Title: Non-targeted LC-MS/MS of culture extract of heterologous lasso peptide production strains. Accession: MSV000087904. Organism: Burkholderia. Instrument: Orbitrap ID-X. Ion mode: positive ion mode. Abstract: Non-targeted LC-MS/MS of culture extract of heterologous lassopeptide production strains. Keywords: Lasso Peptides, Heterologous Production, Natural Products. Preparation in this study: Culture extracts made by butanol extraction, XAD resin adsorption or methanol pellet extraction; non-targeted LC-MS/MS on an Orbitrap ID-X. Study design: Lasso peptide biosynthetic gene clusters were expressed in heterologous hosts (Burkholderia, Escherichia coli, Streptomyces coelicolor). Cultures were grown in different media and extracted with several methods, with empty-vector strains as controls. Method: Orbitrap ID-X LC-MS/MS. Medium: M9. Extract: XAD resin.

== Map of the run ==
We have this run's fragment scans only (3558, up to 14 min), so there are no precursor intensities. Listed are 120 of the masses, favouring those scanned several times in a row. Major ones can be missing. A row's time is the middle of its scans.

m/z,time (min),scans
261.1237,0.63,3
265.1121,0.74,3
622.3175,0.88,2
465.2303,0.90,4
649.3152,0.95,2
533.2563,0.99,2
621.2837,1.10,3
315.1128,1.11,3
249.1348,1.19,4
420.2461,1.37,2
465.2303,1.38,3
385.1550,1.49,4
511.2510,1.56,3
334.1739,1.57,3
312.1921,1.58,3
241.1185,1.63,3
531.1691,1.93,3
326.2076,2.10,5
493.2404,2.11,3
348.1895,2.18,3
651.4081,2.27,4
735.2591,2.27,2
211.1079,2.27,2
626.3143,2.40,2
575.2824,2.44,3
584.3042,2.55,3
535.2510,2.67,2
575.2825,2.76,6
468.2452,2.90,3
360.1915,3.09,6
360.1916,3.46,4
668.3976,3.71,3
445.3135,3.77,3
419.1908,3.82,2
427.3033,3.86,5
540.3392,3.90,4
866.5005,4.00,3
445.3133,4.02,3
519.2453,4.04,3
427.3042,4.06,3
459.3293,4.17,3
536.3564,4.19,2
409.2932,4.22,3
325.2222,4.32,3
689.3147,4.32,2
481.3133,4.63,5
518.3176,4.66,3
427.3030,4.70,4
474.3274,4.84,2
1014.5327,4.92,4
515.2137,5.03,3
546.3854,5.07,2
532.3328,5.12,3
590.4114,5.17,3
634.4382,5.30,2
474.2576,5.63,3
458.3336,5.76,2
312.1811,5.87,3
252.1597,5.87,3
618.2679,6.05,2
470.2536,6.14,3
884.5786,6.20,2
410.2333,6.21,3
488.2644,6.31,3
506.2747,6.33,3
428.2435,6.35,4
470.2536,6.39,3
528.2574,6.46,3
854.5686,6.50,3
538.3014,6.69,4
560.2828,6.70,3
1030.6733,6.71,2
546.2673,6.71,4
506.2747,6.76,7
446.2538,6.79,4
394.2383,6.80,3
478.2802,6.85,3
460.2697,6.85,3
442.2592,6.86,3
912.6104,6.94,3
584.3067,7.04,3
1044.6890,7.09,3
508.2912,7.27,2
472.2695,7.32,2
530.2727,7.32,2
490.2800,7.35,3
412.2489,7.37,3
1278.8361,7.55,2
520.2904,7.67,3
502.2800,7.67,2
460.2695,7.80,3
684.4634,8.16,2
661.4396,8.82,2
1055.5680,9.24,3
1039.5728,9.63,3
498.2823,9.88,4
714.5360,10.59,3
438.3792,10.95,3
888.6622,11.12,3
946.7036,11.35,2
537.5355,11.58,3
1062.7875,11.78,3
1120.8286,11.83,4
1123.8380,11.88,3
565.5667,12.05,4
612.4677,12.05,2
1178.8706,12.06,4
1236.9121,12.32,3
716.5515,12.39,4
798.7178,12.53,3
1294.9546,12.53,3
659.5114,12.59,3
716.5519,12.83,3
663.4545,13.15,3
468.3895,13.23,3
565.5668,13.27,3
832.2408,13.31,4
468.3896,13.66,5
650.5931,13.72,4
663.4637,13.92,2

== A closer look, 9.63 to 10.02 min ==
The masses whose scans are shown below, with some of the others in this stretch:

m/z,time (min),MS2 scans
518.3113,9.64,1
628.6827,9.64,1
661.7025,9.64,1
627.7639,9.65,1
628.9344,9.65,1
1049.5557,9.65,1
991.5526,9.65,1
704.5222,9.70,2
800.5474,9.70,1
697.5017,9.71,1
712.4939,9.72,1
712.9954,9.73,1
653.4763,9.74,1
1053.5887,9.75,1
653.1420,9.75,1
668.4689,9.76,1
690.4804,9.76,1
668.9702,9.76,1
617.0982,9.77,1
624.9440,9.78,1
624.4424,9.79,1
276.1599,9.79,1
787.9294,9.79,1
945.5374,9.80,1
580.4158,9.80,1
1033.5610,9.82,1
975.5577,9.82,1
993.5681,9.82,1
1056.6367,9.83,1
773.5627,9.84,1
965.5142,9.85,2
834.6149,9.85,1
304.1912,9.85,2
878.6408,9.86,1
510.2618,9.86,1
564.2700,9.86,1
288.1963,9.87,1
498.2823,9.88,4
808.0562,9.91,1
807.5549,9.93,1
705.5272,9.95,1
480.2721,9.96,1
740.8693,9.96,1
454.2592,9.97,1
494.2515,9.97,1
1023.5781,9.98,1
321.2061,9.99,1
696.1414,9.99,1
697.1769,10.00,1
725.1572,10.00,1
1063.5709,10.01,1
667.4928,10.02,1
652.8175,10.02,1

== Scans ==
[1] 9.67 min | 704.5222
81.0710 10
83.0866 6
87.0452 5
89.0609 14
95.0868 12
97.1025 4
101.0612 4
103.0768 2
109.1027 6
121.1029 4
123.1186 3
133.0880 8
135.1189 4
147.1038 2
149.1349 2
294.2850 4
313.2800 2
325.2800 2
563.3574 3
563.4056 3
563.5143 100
The ion is C38H75NO8P+. Likely class: Glycerophospholipids.
Assigned peaks:
- 563.5143: C33H72O4P+

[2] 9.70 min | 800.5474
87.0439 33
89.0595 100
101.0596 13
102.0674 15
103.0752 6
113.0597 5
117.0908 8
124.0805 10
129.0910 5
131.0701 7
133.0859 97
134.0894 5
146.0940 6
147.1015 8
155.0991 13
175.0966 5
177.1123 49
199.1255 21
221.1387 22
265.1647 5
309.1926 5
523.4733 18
Fragments with one fitting formula: 147.1015 C7H15O3+, 131.0701 C6H11O3+, 129.0910 C7H13O2+, 117.0908 C6H13O2+, 103.0752 C5H11O2+, 101.0596 C5H9O2+, 89.0595 C4H9O2+, 87.0439 C4H7O2+.

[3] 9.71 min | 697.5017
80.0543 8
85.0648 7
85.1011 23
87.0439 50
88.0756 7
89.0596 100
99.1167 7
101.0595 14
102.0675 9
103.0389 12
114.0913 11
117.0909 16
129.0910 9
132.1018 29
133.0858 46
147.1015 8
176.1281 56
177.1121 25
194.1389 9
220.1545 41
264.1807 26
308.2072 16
Ranked ion formulas (unconfirmed): C38H69N2O9+, score 0.14. Fragments with one fitting formula: 147.1015 C7H15O3+, 132.1018 C6H14NO2+, 129.0910 C7H13O2+, 117.0909 C6H13O2+, 114.0913 C6H12NO+, 103.0389 C4H7O3+, 101.0595 C5H9O2+, 99.1167 C7H15+, 89.0596 C4H9O2+, 88.0756 C4H10NO+, 87.0439 C4H7O2+, 85.1011 C6H13+, 85.0648 C5H9O+.

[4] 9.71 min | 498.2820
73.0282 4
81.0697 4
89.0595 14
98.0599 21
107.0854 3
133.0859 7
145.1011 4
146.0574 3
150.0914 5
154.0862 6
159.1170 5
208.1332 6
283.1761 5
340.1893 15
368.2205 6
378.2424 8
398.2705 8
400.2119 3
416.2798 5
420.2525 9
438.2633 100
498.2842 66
C27H41NNaO6+; most likely C27H41NO6 as [M+Na]+. No structure assigned.
Assigned peaks:
- 98.0599: C5H8NO+
- 150.0914: C9H12NO+
- 154.0862: C8H12NO2+
- 159.1170: C12H15+
- 208.1332: C12H18NO2+
- 368.2205: C21H31NNaO3+
- 378.2424: C25H32NO2+
- 416.2798: C25H38NO4+ (C2H3NaO2 lost)
- 420.2525: C27H34NO3+
- 438.2633: C27H36NO4+
- 498.2842: precursor
Ranked candidates for C27H41NO6 [M+Na]+:
- CC(=O)OC(C)C=CC(=O)NC1CC(C)C(CC=C(C)C=CC2CC3(CCO2)OC3C)OC1C: 0.04
- CC(=O)CC1CC2(CO2)CC(C=CC(C)=CCC2OC(C)C(NC(=O)C=CC(C)O)CC2C)O1: 0.04
- CC(=O)OC(C)C=CC(=O)NC1CCC(CC=C(C)C=CC2OC(C)(C)CC3(CO3)C2O)CC1: 0.04
- something else: 0.88

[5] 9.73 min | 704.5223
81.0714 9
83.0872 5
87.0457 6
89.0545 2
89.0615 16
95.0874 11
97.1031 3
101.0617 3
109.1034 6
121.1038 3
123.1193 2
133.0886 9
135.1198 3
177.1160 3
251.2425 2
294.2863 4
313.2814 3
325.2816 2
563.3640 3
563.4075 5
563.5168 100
The ion is C38H75NO8P+. Likely class: Glycerophospholipids.
Assigned peaks:
- 563.4075: C30H60O7P+
- 563.5168: C33H72O4P+

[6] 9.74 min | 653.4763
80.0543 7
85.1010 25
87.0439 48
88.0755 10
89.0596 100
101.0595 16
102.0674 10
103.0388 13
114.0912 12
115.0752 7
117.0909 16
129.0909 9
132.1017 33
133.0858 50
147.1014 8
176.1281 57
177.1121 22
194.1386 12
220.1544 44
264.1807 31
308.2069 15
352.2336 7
Ranked ion formulas (unconfirmed): C36H65N2O8+, score 0.09. Fragments with one fitting formula: 147.1014 C7H15O3+, 132.1017 C6H14NO2+, 129.0909 C7H13O2+, 117.0909 C6H13O2+, 115.0752 C6H11O2+, 114.0912 C6H12NO+, 103.0388 C4H7O3+, 101.0595 C5H9O2+, 89.0596 C4H9O2+, 88.0755 C4H10NO+, 87.0439 C4H7O2+, 85.1010 C6H13+.

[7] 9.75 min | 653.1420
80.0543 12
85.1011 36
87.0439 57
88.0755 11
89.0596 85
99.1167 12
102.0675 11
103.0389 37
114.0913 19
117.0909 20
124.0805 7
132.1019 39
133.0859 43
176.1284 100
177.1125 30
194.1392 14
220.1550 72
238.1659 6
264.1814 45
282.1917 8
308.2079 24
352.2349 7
Fragments with one fitting formula: 132.1019 C6H14NO2+, 117.0909 C6H13O2+, 114.0913 C6H12NO+, 103.0389 C4H7O3+, 99.1167 C7H15+, 89.0596 C4H9O2+, 88.0755 C4H10NO+, 87.0439 C4H7O2+, 85.1011 C6H13+.

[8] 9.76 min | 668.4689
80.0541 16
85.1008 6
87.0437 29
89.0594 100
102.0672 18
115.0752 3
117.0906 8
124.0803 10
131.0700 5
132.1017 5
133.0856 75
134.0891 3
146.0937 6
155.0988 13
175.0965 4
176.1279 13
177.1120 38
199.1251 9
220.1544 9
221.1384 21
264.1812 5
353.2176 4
Fragments with one fitting formula: 131.0700 C6H11O3+, 117.0906 C6H13O2+, 89.0594 C4H9O2+, 87.0437 C4H7O2+, 85.1008 C6H13+.

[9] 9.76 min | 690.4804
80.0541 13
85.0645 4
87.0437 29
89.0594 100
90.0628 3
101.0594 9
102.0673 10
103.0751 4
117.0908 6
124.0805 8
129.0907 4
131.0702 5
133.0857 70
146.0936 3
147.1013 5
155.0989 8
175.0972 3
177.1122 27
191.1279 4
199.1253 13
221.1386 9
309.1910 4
Ion formula probably C36H68NO11+.
Assigned peaks:
- 87.0437: C4H7O2+
- 89.0594: C4H9O2+
- 101.0594: C5H9O2+
- 117.0908: C6H13O2+
- 129.0907: C7H13O2+
- 131.0702: C6H11O3+
- 147.1013: C7H15O3+
- 177.1122: C8H17O4+
- 221.1386: C10H21O5+

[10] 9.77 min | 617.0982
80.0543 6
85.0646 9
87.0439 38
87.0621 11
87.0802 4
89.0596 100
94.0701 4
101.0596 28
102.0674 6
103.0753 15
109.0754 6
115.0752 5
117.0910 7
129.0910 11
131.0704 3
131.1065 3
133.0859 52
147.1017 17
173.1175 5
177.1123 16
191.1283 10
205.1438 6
Ranked ion formulas (unconfirmed): C24H25O19+, score 0.70. The first would be C24H24O19 as [M+H]+. If C24H25O19+: assigned ions: 177.1123 C8H17O4+, 173.1175 C9H17O3+, 147.1017 C7H15O3+, 129.0910 C7H13O2+, 117.0910 C6H13O2+, 115.0752 C6H11O2+, 103.0753 C5H11O2+, 101.0596 C5H9O2+, 89.0596 C4H9O2+, 87.0802 C5H11O+, 87.0439 C4H7O2+, 85.0646 C5H9O+.

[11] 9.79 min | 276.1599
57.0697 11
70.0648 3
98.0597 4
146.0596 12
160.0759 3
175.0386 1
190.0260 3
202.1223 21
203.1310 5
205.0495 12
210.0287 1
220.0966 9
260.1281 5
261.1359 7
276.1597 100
C16H22NO3+; most likely C16H21NO3 as [M+H]+. No structure assigned.
Assigned peaks:
- 57.0697: C4H9+
- 70.0648: C4H8N+
- 98.0597: C5H8NO+
- 146.0596: C9H8NO+
- 160.0759: C10H10NO+
- 175.0386: C10H7O3+
- 202.1223: C13H16NO+ (C3H6O2 lost)
- 203.1310: C13H17NO+•
- 220.0966: C12H14NO3+ (C4H8 lost)
- 260.1281: C15H18NO3+ (CH4 lost)
- 261.1359: C15H19NO3+•
- 276.1597: precursor

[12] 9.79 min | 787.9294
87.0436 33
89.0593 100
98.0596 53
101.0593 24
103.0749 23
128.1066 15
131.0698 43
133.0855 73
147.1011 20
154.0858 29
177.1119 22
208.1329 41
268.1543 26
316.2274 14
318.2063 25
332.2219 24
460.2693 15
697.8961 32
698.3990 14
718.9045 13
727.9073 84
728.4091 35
Precursor loses C2H4O2 to 727.9073. Fragments with one fitting formula: 154.0858 C8H12NO2+, 147.1011 C7H15O3+, 131.0698 C6H11O3+, 128.1066 C7H14NO+, 103.0749 C5H11O2+, 101.0593 C5H9O2+, 98.0596 C5H8NO+, 89.0593 C4H9O2+, 87.0436 C4H7O2+.

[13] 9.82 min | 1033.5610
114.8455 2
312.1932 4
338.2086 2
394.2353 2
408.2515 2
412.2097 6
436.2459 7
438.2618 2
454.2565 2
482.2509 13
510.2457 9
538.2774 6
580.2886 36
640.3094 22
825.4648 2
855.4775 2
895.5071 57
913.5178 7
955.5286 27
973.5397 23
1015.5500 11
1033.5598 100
Precursor loses H2O to 1015.5500, C2H4O2 to 973.5397.

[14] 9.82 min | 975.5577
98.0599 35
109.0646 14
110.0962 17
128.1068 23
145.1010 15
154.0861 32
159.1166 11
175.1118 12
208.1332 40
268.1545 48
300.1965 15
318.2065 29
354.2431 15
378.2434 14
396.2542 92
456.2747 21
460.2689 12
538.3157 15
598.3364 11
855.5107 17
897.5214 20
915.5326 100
Fragments with one fitting formula: 159.1166 C12H15+, 154.0861 C8H12NO2+, 145.1010 C11H13+, 128.1068 C7H14NO+, 110.0962 C7H12N+, 109.0646 C7H9O+, 98.0599 C5H8NO+.

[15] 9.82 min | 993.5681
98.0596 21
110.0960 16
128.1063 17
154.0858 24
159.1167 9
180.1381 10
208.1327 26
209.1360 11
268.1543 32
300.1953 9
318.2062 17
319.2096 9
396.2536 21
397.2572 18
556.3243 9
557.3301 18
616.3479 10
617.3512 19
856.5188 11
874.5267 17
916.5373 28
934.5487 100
Fragments with one fitting formula: 159.1167 C12H15+, 154.0858 C8H12NO2+, 110.0960 C7H12N+, 98.0596 C5H8NO+.

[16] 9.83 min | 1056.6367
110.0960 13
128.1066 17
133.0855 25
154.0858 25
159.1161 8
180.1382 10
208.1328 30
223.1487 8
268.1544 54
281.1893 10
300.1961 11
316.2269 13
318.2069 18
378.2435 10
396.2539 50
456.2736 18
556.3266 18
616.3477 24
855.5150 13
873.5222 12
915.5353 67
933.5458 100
Fragments with one fitting formula: 154.0858 C8H12NO2+, 128.1066 C7H14NO+, 110.0960 C7H12N+.

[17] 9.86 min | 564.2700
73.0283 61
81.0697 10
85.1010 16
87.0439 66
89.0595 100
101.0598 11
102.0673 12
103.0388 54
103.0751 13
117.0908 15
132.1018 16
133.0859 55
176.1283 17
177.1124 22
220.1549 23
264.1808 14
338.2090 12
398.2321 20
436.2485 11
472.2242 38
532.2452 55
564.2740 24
Fragments with one fitting formula: 132.1018 C6H14NO2+, 117.0908 C6H13O2+, 103.0751 C5H11O2+, 103.0388 C4H7O3+, 101.0598 C5H9O2+, 89.0595 C4H9O2+, 87.0439 C4H7O2+, 85.1010 C6H13+, 81.0697 C6H9+, 73.0283 C3H5O2+.

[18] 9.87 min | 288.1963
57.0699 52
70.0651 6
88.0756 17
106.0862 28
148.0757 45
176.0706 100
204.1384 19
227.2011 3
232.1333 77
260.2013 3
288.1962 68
The ion is C18H26NO2+.
Assigned peaks:
- 57.0699: C4H9+
- 70.0651: C4H8N+
- 88.0756: C4H10NO+
- 106.0862: C4H12NO2+
- 148.0757: C9H10NO+
- 176.0706: C10H10NO2+
- 204.1384: C13H18NO+ (C5H8O lost)
- 232.1333: C14H18NO2+ (C4H8 lost)
- 288.1962: precursor

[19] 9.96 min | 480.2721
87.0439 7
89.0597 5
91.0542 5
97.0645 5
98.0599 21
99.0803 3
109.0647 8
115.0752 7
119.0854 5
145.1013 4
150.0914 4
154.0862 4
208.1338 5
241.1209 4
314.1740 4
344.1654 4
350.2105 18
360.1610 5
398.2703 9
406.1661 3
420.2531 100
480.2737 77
C27H39NNaO5+; most likely C27H39NO5 as [M+Na]+. No structure assigned.
Assigned peaks:
- 87.0439: C4H7O2+
- 91.0542: C7H7+
- 97.0645: C6H9O+
- 98.0599: C5H8NO+
- 109.0647: C7H9O+
- 115.0752: C6H11O2+
- 119.0854: C9H11+
- 145.1013: C11H13+
- 150.0914: C9H12NO+
- 208.1338: C12H18NO2+
- 314.1740: C19H24NO3+
- 350.2105: C23H28NO2+
- 420.2531: C27H34NO3+
- 480.2737: precursor

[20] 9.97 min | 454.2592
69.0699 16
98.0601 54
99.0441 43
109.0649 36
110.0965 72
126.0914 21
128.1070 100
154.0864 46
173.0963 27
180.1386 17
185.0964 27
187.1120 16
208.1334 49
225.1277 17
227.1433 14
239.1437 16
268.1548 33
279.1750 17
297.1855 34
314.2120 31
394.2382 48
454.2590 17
The ion is C27H36NO5+.
Assigned peaks:
- 69.0699: C5H9+
- 98.0601: C5H8NO+
- 99.0441: C5H7O2+
- 109.0649: C7H9O+
- 110.0965: C7H12N+
- 126.0914: C7H12NO+
- 128.1070: C7H14NO+
- 154.0864: C8H12NO2+
- 173.0963: C12H13O+
- 180.1386: C11H18NO+
- 185.0964: C13H13O+
- 187.1120: C13H15O+
- 208.1334: C12H18NO2+
- 225.1277: C16H17O+
- 227.1433: C16H19O+
- 239.1437: C17H19O+
- 268.1548: C14H22NO4+
- 279.1750: C20H23O+
- 297.1855: C20H25O2+
- 314.2120: C20H28NO2+
- 394.2382: C25H32NO3+ (C2H4O2 lost)
- 454.2590: precursor

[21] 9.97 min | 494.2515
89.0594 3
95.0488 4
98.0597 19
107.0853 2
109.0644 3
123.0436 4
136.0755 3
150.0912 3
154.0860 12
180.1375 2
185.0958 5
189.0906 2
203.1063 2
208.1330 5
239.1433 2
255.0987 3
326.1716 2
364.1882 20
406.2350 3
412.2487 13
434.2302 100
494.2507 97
Ranked ion formulas (unconfirmed): C27H37NNaO6+, score 0.13. Precursor loses C2H4O2 to 434.2302. Fragments with one fitting formula: 154.0860 C8H12NO2+, 98.0597 C5H8NO+.

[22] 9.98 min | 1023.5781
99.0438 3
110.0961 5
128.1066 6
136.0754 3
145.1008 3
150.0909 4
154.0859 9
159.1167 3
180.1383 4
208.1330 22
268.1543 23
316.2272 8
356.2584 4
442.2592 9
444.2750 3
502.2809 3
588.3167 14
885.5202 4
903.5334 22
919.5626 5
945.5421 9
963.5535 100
Precursor loses C2H4O2 to 963.5535. Fragments with one fitting formula: 154.0859 C8H12NO2+, 128.1066 C7H14NO+, 110.0961 C7H12N+.

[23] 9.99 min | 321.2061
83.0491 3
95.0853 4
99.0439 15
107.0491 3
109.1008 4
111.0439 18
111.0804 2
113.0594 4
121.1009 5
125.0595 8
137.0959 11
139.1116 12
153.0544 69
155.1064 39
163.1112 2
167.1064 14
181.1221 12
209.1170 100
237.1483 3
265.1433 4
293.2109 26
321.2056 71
C19H29O4+; most likely C19H28O4 as [M+H]+. No structure assigned.
Assigned peaks:
- 95.0853: C7H11+
- 99.0439: C5H7O2+
- 109.1008: C8H13+
- 111.0439: C6H7O2+
- 121.1009: C9H13+
- 125.0595: C7H9O2+
- 137.0959: C9H13O+
- 139.1116: C9H15O+
- 153.0544: C8H9O3+
- 155.1064: C9H15O2+
- 167.1064: C10H15O2+
- 181.1221: C11H17O2+
- 209.1170: C12H17O3+
- 293.2109: C18H29O3+ (CO lost)
- 321.2056: precursor

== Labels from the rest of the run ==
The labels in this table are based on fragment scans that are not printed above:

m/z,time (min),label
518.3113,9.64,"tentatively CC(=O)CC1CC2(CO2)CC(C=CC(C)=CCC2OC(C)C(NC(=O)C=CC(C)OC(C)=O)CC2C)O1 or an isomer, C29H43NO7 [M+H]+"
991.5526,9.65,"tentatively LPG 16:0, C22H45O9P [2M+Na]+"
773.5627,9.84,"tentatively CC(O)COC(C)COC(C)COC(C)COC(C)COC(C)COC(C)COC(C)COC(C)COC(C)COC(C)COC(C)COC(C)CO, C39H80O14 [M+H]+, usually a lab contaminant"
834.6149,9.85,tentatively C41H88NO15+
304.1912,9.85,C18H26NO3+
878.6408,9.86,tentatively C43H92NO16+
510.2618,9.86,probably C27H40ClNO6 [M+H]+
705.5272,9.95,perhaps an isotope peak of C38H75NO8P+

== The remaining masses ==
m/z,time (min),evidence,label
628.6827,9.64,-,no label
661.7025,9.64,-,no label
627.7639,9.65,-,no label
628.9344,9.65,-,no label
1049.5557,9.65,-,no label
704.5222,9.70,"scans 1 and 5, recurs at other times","C38H75NO8P+ (perhaps background, or a peak's tail)"
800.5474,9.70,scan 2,no label
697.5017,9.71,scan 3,no label
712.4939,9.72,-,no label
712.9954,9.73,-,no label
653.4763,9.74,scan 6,no label
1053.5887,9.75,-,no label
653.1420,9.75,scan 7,no label
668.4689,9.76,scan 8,no label
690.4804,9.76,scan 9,tentatively C36H68NO11+
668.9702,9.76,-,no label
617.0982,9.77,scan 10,no label
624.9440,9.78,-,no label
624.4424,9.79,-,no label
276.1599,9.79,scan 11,probably C16H21NO3 [M+H]+
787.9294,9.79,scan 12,no label
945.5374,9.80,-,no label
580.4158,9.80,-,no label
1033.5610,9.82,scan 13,no label
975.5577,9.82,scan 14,no label
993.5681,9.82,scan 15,no label
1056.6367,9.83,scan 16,no label
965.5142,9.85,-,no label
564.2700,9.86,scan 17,no label
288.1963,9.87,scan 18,C18H26NO2+
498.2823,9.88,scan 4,probably C27H41NO6 [M+Na]+
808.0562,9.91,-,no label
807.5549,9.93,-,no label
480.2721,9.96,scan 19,probably C27H39NO5 [M+Na]+
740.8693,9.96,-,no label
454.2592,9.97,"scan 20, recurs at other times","C27H36NO5+ (perhaps background, or a peak's tail)"
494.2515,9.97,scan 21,no label
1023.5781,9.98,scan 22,no label
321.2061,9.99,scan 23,probably C19H28O4 [M+H]+
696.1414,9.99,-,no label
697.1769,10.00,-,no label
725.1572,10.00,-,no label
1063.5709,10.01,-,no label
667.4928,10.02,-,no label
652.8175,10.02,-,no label